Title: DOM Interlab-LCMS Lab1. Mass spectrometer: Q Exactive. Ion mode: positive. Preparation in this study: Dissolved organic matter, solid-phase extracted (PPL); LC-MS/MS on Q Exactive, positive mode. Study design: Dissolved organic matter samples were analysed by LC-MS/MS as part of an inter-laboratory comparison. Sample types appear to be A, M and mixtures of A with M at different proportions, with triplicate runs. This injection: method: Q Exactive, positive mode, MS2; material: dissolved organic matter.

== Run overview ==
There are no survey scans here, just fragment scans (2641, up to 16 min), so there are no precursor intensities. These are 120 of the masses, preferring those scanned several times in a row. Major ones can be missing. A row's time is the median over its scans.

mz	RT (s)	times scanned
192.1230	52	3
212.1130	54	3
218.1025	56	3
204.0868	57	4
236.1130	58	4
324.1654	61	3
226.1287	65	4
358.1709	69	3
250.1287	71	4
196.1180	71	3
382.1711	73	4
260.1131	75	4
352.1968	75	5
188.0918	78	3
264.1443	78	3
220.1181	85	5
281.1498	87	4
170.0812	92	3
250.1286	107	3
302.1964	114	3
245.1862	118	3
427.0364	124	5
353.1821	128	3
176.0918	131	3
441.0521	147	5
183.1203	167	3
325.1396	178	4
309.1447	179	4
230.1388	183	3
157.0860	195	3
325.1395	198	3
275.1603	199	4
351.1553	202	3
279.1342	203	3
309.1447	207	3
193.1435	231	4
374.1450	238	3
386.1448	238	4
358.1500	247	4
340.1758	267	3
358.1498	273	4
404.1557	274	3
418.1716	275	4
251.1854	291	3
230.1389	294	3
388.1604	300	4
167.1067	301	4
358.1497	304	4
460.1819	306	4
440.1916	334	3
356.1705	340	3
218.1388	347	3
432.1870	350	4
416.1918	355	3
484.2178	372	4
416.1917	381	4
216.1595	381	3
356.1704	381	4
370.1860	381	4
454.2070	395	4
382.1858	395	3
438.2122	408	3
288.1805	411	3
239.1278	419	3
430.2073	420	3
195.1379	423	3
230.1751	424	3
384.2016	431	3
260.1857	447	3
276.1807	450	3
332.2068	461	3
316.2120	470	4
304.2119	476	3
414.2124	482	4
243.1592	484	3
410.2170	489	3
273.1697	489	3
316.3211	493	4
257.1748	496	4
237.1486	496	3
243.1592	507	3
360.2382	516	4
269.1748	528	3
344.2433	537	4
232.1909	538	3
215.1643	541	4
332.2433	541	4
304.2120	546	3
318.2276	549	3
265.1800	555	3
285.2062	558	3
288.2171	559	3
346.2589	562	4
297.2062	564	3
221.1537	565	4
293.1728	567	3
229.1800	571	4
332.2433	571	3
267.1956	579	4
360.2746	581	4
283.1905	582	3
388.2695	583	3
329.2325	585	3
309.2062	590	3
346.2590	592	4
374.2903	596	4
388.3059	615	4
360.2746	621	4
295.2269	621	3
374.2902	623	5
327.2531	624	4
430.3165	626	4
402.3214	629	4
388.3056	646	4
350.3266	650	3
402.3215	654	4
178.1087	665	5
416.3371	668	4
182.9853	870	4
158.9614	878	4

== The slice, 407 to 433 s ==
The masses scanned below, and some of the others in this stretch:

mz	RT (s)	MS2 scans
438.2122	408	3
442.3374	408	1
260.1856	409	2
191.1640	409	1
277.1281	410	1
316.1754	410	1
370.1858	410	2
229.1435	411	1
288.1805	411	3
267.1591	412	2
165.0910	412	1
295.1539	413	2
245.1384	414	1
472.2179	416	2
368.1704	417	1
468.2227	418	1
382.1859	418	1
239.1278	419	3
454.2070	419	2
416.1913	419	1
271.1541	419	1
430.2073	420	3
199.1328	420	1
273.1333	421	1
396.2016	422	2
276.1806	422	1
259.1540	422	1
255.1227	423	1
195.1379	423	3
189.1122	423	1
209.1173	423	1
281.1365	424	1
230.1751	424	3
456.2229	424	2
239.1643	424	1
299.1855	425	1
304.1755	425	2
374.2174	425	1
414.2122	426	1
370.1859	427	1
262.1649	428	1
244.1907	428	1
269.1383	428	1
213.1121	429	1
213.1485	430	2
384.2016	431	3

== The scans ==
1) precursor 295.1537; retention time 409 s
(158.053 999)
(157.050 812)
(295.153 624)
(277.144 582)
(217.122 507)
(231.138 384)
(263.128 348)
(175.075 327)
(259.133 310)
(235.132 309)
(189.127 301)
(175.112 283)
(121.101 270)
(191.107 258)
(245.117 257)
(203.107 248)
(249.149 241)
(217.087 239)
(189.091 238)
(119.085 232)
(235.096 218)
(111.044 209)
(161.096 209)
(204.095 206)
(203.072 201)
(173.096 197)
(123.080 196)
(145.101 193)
Composition C16H23O5+; not identified further. This scan alone may not settle the call.
Annotated peaks:
  111.044 C6H7O2+
  119.085 C9H11+
  121.101 C9H13+
  123.080 C8H11O+
  145.101 C11H13+
  157.050 C7H9O4+
  161.096 C11H13O+
  173.096 C12H13O+
  175.075 C11H11O2+
  175.112 C12H15O+
  189.091 C12H13O2+
  189.127 C13H17O+
  191.107 C12H15O2+
  203.107 C13H15O2+
  217.087 C13H13O3+
  217.122 C14H17O2+
  231.138 C15H19O2+
  235.132 C14H19O3+
  245.117 C15H17O3+
  249.149 C15H21O3+
  259.133 C16H19O3+
  263.128 C15H19O4+
  277.144 C16H21O4+
  295.153 C16H23O5+ (precursor)

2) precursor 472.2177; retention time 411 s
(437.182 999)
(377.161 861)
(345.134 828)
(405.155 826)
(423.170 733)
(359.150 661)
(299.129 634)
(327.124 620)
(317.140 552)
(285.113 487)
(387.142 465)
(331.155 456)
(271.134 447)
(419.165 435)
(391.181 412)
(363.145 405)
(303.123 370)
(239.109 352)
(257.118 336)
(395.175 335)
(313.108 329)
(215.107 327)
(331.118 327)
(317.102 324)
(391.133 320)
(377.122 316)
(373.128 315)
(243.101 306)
Likely formula C22H30O10 ([M+NH4]+, ion C22H34NO10+).

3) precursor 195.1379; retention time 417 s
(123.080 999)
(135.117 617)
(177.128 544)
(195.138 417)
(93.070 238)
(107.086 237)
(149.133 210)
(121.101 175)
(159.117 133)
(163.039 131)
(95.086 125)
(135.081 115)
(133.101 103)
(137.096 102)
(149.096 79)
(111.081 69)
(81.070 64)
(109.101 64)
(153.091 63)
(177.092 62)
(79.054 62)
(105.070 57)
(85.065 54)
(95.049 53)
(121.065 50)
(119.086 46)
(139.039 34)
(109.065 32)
Composition C12H19O2+; not identified further.
Annotated peaks:
  79.054 C6H7+
  81.070 C6H9+
  85.065 C5H9O+
  93.070 C7H9+
  95.049 C6H7O+
  95.086 C7H11+
  105.070 C8H9+
  107.086 C8H11+
  109.101 C8H13+
  111.081 C7H11O+
  119.086 C9H11+
  121.065 C8H9O+
  121.101 C9H13+
  123.080 C8H11O+
  133.101 C10H13+
  135.081 C9H11O+
  135.117 C10H15+
  137.096 C9H13O+
  149.096 C10H13O+
  149.133 C11H17+
  153.091 C9H13O2+
  159.117 C12H15+
  177.128 C12H17O+
  195.138 C12H19O2+ (precursor)

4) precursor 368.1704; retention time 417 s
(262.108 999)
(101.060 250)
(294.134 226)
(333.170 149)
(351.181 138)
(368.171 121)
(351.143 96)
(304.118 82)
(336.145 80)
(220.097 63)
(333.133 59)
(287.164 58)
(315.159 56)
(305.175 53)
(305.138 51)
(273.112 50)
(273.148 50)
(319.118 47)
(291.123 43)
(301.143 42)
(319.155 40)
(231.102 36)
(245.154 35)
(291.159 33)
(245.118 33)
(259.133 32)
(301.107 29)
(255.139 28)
Ion formula probably C18H26NO7+.
Annotated peaks:
  101.060 C5H9O2+
  220.097 C12H14NO3+
  262.108 C14H16NO4+
  273.112 C16H17O4+
  273.148 C17H21O3+
  291.123 C16H19O5+
  294.134 C15H20NO5+
  304.118 C16H18NO5+
  305.138 C17H21O5+
  319.118 C17H19O6+
  333.133 C18H21O6+
  336.145 C17H22NO6+
  351.143 C18H23O7+
  368.171 C18H26NO7+ (precursor)

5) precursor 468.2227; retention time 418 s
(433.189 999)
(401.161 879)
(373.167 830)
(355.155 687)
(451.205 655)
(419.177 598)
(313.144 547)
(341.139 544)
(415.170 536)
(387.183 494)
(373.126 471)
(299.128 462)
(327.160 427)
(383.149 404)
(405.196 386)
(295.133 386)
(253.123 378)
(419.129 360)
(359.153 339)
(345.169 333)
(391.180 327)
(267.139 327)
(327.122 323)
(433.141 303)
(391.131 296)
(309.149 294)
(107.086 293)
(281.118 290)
Likely formula C23H30O9 ([M+NH4]+, ion C23H34NO9+).

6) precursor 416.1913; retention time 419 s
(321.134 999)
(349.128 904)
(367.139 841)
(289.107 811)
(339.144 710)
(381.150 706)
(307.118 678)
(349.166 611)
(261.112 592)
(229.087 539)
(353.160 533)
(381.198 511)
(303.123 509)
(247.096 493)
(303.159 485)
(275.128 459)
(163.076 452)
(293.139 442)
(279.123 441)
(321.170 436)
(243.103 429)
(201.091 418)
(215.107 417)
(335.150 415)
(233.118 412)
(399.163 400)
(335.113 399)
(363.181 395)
Likely formula C19H26O9 ([M+NH4]+, ion C19H30NO9+).
Annotated peaks:
  163.076 C10H11O2+
  201.091 C13H13O2+
  215.107 C14H15O2+
  233.118 C14H17O3+
  275.128 C16H19O4+
  279.123 C15H19O5+
  289.107 C16H17O5+
  293.139 C16H21O5+
  303.123 C17H19O5+
  303.159 C18H23O4+
  307.118 C16H19O6+
  321.134 C17H21O6+
  321.170 C18H25O5+
  335.113 C17H19O7+
  335.150 C18H23O6+
  339.144 C17H23O7+
  349.128 C18H21O7+
  353.160 C18H25O7+
  367.139 C18H23O8+

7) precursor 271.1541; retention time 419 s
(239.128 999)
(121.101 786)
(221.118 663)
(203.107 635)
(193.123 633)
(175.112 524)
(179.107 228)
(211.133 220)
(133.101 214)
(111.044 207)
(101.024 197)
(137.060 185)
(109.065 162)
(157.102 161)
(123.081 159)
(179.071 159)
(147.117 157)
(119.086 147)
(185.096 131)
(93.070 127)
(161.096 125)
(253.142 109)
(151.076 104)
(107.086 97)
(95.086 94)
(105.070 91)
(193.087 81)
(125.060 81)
Likely formula C14H22O5 ([M+H]+, ion C14H23O5+).
Annotated peaks:
  93.070 C7H9+
  95.086 C7H11+
  101.024 C4H5O3+
  105.070 C8H9+
  107.086 C8H11+
  109.065 C7H9O+
  111.044 C6H7O2+
  119.086 C9H11+
  121.101 C9H13+
  123.081 C8H11O+
  125.060 C7H9O2+
  133.101 C10H13+
  137.060 C8H9O2+
  147.117 C11H15+
  151.076 C9H11O2+
  157.102 C12H13+
  161.096 C11H13O+
  175.112 C12H15O+
  179.107 C11H15O2+
  185.096 C13H13O+
  193.087 C11H13O3+
  193.123 C12H17O2+
  203.107 C13H15O2+
  211.133 C12H19O3+
  221.118 C13H17O3+
  239.128 C13H19O4+

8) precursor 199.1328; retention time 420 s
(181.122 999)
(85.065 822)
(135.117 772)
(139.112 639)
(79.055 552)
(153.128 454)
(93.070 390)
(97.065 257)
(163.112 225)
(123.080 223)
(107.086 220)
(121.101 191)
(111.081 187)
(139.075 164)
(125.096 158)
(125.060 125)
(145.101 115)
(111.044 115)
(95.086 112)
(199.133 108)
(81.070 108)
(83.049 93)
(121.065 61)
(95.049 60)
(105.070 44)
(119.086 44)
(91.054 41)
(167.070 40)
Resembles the [M+H]+ spectrum of Dihydroactinidiolide (CC1(C)CCCC2(C)OC(=O)C=C12, m/z 181.1223); the precursor differs by +H2O. That gives C11H19O3+. The formula is firmer than the structure.
Annotated peaks:
  79.055 C6H7+
  81.070 C6H9+
  83.049 C5H7O+
  85.065 C5H9O+
  91.054 C7H7+
  93.070 C7H9+
  95.049 C6H7O+
  95.086 C7H11+
  97.065 C6H9O+
  105.070 C8H9+
  107.086 C8H11+
  111.044 C6H7O2+
  111.081 C7H11O+
  119.086 C9H11+
  121.065 C8H9O+
  121.101 C9H13+
  123.080 C8H11O+
  125.060 C7H9O2+
  125.096 C8H13O+
  135.117 C10H15+
  139.075 C8H11O2+
  139.112 C9H15O+
  145.101 C11H13+
  153.128 C10H17O+
  163.112 C11H15O+
  181.122 C11H17O2+
  199.133 C11H19O3+ (precursor)

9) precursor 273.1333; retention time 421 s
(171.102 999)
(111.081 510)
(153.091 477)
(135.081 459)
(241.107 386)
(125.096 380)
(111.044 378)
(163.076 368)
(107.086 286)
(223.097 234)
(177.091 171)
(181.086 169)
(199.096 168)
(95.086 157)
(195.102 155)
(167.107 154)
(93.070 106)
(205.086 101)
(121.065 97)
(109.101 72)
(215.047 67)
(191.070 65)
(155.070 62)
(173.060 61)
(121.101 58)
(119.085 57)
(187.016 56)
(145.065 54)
Likely formula C13H20O6 ([M+H]+, ion C13H21O6+).
Annotated peaks:
  93.070 C7H9+
  95.086 C7H11+
  107.086 C8H11+
  109.101 C8H13+
  111.044 C6H7O2+
  111.081 C7H11O+
  119.085 C9H11+
  121.065 C8H9O+
  121.101 C9H13+
  125.096 C8H13O+
  135.081 C9H11O+
  145.065 C10H9O+
  153.091 C9H13O2+
  155.070 C8H11O3+
  163.076 C10H11O2+
  167.107 C10H15O2+
  171.102 C9H15O3+
  173.060 C11H9O2+
  177.091 C11H13O2+
  181.086 C10H13O3+
  191.070 C11H11O3+
  195.102 C11H15O3+
  199.096 C10H15O4+
  205.086 C12H13O3+
  223.097 C12H15O4+
  241.107 C12H17O5+

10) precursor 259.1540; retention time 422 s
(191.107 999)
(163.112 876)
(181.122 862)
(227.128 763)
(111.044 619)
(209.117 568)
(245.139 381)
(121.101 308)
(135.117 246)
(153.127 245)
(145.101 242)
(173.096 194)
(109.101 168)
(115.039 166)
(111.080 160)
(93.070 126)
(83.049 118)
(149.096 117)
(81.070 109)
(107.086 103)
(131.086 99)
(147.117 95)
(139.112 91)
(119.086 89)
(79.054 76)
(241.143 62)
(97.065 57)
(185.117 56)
Likely formula C13H22O5 ([M+H]+, ion C13H23O5+).
Annotated peaks:
  79.054 C6H7+
  81.070 C6H9+
  83.049 C5H7O+
  93.070 C7H9+
  97.065 C6H9O+
  107.086 C8H11+
  109.101 C8H13+
  111.044 C6H7O2+
  111.080 C7H11O+
  115.039 C5H7O3+
  119.086 C9H11+
  121.101 C9H13+
  131.086 C10H11+
  135.117 C10H15+
  139.112 C9H15O+
  145.101 C11H13+
  147.117 C11H15+
  149.096 C10H13O+
  153.127 C10H17O+
  163.112 C11H15O+
  173.096 C12H13O+
  181.122 C11H17O2+
  185.117 C10H17O3+
  191.107 C12H15O2+
  209.117 C12H17O3+
  227.128 C12H19O4+
  241.143 C13H21O4+
  245.139 C12H21O5+

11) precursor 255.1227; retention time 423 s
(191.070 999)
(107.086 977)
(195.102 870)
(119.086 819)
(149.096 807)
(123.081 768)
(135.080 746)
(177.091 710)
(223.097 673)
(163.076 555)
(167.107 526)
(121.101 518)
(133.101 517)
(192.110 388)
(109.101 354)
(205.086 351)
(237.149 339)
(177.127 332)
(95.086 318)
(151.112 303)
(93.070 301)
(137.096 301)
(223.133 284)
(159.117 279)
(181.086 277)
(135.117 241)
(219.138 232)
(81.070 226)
Composition C13H19O5+; not identified further.
Annotated peaks:
  81.070 C6H9+
  93.070 C7H9+
  95.086 C7H11+
  107.086 C8H11+
  109.101 C8H13+
  119.086 C9H11+
  121.101 C9H13+
  123.081 C8H11O+
  133.101 C10H13+
  135.080 C9H11O+
  135.117 C10H15+
  137.096 C9H13O+
  149.096 C10H13O+
  151.112 C10H15O+
  159.117 C12H15+
  163.076 C10H11O2+
  167.107 C10H15O2+
  177.091 C11H13O2+
  177.127 C12H17O+
  181.086 C10H13O3+
  191.070 C11H11O3+
  195.102 C11H15O3+
  205.086 C12H13O3+
  223.097 C12H15O4+

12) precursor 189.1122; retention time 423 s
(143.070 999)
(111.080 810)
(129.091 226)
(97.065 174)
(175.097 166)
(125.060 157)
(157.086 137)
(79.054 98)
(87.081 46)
Likely formula C9H16O4 ([M+H]+, ion C9H17O4+).
Annotated peaks:
  79.054 C6H7+
  87.081 C5H11O+
  97.065 C6H9O+
  111.080 C7H11O+
  125.060 C7H9O2+
  129.091 C7H13O2+
  143.070 C7H11O3+
  157.086 C8H13O3+
  175.097 C8H15O4+

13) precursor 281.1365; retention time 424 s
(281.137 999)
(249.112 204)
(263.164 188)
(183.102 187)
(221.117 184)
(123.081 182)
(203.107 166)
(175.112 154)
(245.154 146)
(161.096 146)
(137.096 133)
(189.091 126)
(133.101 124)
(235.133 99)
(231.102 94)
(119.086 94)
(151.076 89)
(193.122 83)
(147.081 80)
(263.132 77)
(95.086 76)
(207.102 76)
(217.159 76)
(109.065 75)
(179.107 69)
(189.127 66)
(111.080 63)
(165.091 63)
Appears at about the same time as scan 10, and together they fit one molecule, C13H22O5, as [M+H]+ there and [M+Na]+ here. The ion is then C13H22NaO5+.
Annotated peaks:
  95.086 C7H11+
  109.065 C7H9O+
  111.080 C7H11O+
  119.086 C9H11+
  123.081 C8H11O+
  133.101 C10H13+
  137.096 C9H13O+
  147.081 C10H11O+
  151.076 C9H11O2+
  161.096 C11H13O+
  165.091 C10H13O2+
  175.112 C12H15O+
  179.107 C11H15O2+
  183.102 C10H15O3+
  189.091 C12H13O2+
  189.127 C13H17O+
  193.122 C12H17O2+
  203.107 C13H15O2+
  207.102 C12H15O3+
  221.117 C13H17O3+
  281.137 C13H22NaO5+ (precursor)

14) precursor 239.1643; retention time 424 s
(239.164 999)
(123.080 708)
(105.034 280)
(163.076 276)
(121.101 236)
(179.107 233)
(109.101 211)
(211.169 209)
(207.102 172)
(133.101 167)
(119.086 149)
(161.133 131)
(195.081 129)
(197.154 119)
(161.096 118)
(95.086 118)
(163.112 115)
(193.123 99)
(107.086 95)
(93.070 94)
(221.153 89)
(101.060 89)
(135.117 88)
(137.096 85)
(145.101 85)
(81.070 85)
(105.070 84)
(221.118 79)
Composition C14H23O3+; not identified further.
Annotated peaks:
  81.070 C6H9+
  93.070 C7H9+
  95.086 C7H11+
  101.060 C5H9O2+
  105.034 C7H5O+
  105.070 C8H9+
  107.086 C8H11+
  109.101 C8H13+
  119.086 C9H11+
  121.101 C9H13+
  123.080 C8H11O+
  133.101 C10H13+
  135.117 C10H15+
  137.096 C9H13O+
  145.101 C11H13+
  161.096 C11H13O+
  161.133 C12H17+
  163.112 C11H15O+
  179.107 C11H15O2+
  193.123 C12H17O2+
  197.154 C12H21O2+
  211.169 C13H23O2+
  221.153 C14H21O2+
  239.164 C14H23O3+ (precursor)

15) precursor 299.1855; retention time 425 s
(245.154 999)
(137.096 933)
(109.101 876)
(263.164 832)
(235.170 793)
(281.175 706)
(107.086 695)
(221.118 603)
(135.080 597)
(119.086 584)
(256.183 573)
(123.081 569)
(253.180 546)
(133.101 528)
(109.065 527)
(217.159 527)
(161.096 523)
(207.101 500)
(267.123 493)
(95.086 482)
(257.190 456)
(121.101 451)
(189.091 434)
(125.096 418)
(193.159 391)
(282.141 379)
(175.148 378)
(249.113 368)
Composition C16H27O5+; not identified further.
Annotated peaks:
  95.086 C7H11+
  107.086 C8H11+
  109.065 C7H9O+
  109.101 C8H13+
  119.086 C9H11+
  121.101 C9H13+
  123.081 C8H11O+
  125.096 C8H13O+
  133.101 C10H13+
  135.080 C9H11O+
  137.096 C9H13O+
  161.096 C11H13O+
  175.148 C13H19+
  193.159 C13H21O+
  217.159 C15H21O+
  221.118 C13H17O3+
  235.170 C15H23O2+
  245.154 C16H21O2+
  253.180 C15H25O3+
  263.164 C16H23O3+
  281.175 C16H25O4+

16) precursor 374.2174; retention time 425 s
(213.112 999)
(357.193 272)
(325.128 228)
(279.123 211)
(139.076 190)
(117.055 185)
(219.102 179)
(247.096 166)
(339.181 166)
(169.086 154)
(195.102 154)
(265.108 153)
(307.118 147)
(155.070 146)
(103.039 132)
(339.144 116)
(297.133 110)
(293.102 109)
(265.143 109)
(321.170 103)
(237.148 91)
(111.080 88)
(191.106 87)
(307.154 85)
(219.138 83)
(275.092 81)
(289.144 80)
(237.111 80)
Likely formula C18H28O7 ([M+NH4]+, ion C18H32NO7+).
Annotated peaks:
  103.039 C4H7O3+
  111.080 C7H11O+
  117.055 C5H9O3+
  139.076 C8H11O2+
  155.070 C8H11O3+
  169.086 C9H13O3+
  191.106 C12H15O2+
  195.102 C11H15O3+
  213.112 C11H17O4+
  237.148 C14H21O3+
  265.143 C15H21O4+
  279.123 C15H19O5+
  289.144 C17H21O4+
  297.133 C15H21O6+
  307.154 C17H23O5+
  321.170 C18H25O5+
  339.181 C18H27O6+

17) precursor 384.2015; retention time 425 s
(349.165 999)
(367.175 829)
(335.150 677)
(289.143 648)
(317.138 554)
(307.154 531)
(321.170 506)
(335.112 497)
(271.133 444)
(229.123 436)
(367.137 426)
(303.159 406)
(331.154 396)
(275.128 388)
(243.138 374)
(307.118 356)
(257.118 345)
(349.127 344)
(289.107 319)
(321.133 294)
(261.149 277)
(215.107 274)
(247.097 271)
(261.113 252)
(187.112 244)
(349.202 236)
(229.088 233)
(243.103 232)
Likely formula C19H26O7 ([M+NH4]+, ion C19H30NO7+).
Annotated peaks:
  187.112 C13H15O+
  243.138 C16H19O2+
  257.118 C16H17O3+
  261.149 C16H21O3+
  271.133 C17H19O3+
  275.128 C16H19O4+
  289.107 C16H17O5+
  289.143 C17H21O4+
  303.159 C18H23O4+
  307.118 C16H19O6+
  307.154 C17H23O5+
  317.138 C18H21O5+
  321.133 C17H21O6+
  321.170 C18H25O5+
  331.154 C19H23O5+
  335.150 C18H23O6+
  349.165 C19H25O6+
  367.175 C19H27O7+

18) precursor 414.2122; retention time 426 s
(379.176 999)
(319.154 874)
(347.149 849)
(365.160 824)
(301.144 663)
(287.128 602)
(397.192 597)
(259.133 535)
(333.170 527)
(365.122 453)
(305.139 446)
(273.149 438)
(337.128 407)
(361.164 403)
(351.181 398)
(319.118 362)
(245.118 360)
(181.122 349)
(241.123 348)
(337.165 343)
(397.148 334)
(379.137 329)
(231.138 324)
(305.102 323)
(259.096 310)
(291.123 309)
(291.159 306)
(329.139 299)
Likely formula C20H28O8 ([M+NH4]+, ion C20H32NO8+).
Annotated peaks:
  181.122 C11H17O2+
  231.138 C15H19O2+
  273.149 C17H21O3+
  287.128 C17H19O4+
  291.159 C17H23O4+
  301.144 C18H21O4+
  305.139 C17H21O5+
  319.118 C17H19O6+
  319.154 C18H23O5+
  329.139 C19H21O5+
  333.170 C19H25O5+
  337.128 C17H21O7+
  337.165 C18H25O6+
  347.149 C19H23O6+
  351.181 C19H27O6+
  361.164 C20H25O6+
  365.160 C19H25O7+
  379.176 C20H27O7+

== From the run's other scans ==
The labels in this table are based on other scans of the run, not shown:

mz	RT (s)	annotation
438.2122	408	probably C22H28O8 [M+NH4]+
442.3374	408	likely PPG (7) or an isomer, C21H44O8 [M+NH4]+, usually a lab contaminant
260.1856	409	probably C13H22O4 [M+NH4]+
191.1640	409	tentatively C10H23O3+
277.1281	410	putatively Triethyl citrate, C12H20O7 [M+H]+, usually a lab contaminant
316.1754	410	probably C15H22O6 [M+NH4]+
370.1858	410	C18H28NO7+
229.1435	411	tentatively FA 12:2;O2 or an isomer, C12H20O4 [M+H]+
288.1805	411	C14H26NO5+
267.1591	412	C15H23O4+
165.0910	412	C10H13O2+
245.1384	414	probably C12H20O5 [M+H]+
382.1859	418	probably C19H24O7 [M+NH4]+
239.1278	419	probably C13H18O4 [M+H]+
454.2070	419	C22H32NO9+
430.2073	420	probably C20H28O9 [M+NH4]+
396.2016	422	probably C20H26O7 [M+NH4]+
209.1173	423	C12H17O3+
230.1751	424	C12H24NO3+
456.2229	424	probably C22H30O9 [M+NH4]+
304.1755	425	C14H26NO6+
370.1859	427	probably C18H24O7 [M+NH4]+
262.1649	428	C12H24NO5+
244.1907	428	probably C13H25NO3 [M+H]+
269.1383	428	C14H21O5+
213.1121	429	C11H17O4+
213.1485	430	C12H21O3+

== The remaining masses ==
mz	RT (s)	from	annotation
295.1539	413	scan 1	probably C16H23O5+
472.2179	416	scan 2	probably C22H30O10 [M+NH4]+
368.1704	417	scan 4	tentatively C18H26NO7+
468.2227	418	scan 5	probably C23H30O9 [M+NH4]+
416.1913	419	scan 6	probably C19H26O9 [M+NH4]+
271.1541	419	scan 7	probably C14H22O5 [M+H]+
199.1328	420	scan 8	C11H19O3+
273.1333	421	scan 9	probably C13H20O6 [M+H]+
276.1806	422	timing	probably [M+NH4]+ of the molecule that gives 259.1540 (C13H22O5)
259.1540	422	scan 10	probably C13H22O5 [M+H]+
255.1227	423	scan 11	C13H19O5+
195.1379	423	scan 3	C12H19O2+
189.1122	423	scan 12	probably C9H16O4 [M+H]+
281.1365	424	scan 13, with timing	probably [M+Na]+ of the molecule that gives 259.1540 (C13H22O5)
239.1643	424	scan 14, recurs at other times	C14H23O3+ (perhaps background, or a peak's tail)
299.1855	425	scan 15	C16H27O5+
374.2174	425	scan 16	probably C18H28O7 [M+NH4]+
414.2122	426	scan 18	probably C20H28O8 [M+NH4]+
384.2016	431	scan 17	probably C19H26O7 [M+NH4]+

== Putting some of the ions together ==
- At 422 s, 3 masses probably come from one molecule, C13H22O5: 259.1540 [M+H]+, 281.1365 [M+Na]+ and 276.1806 [M+NH4]+.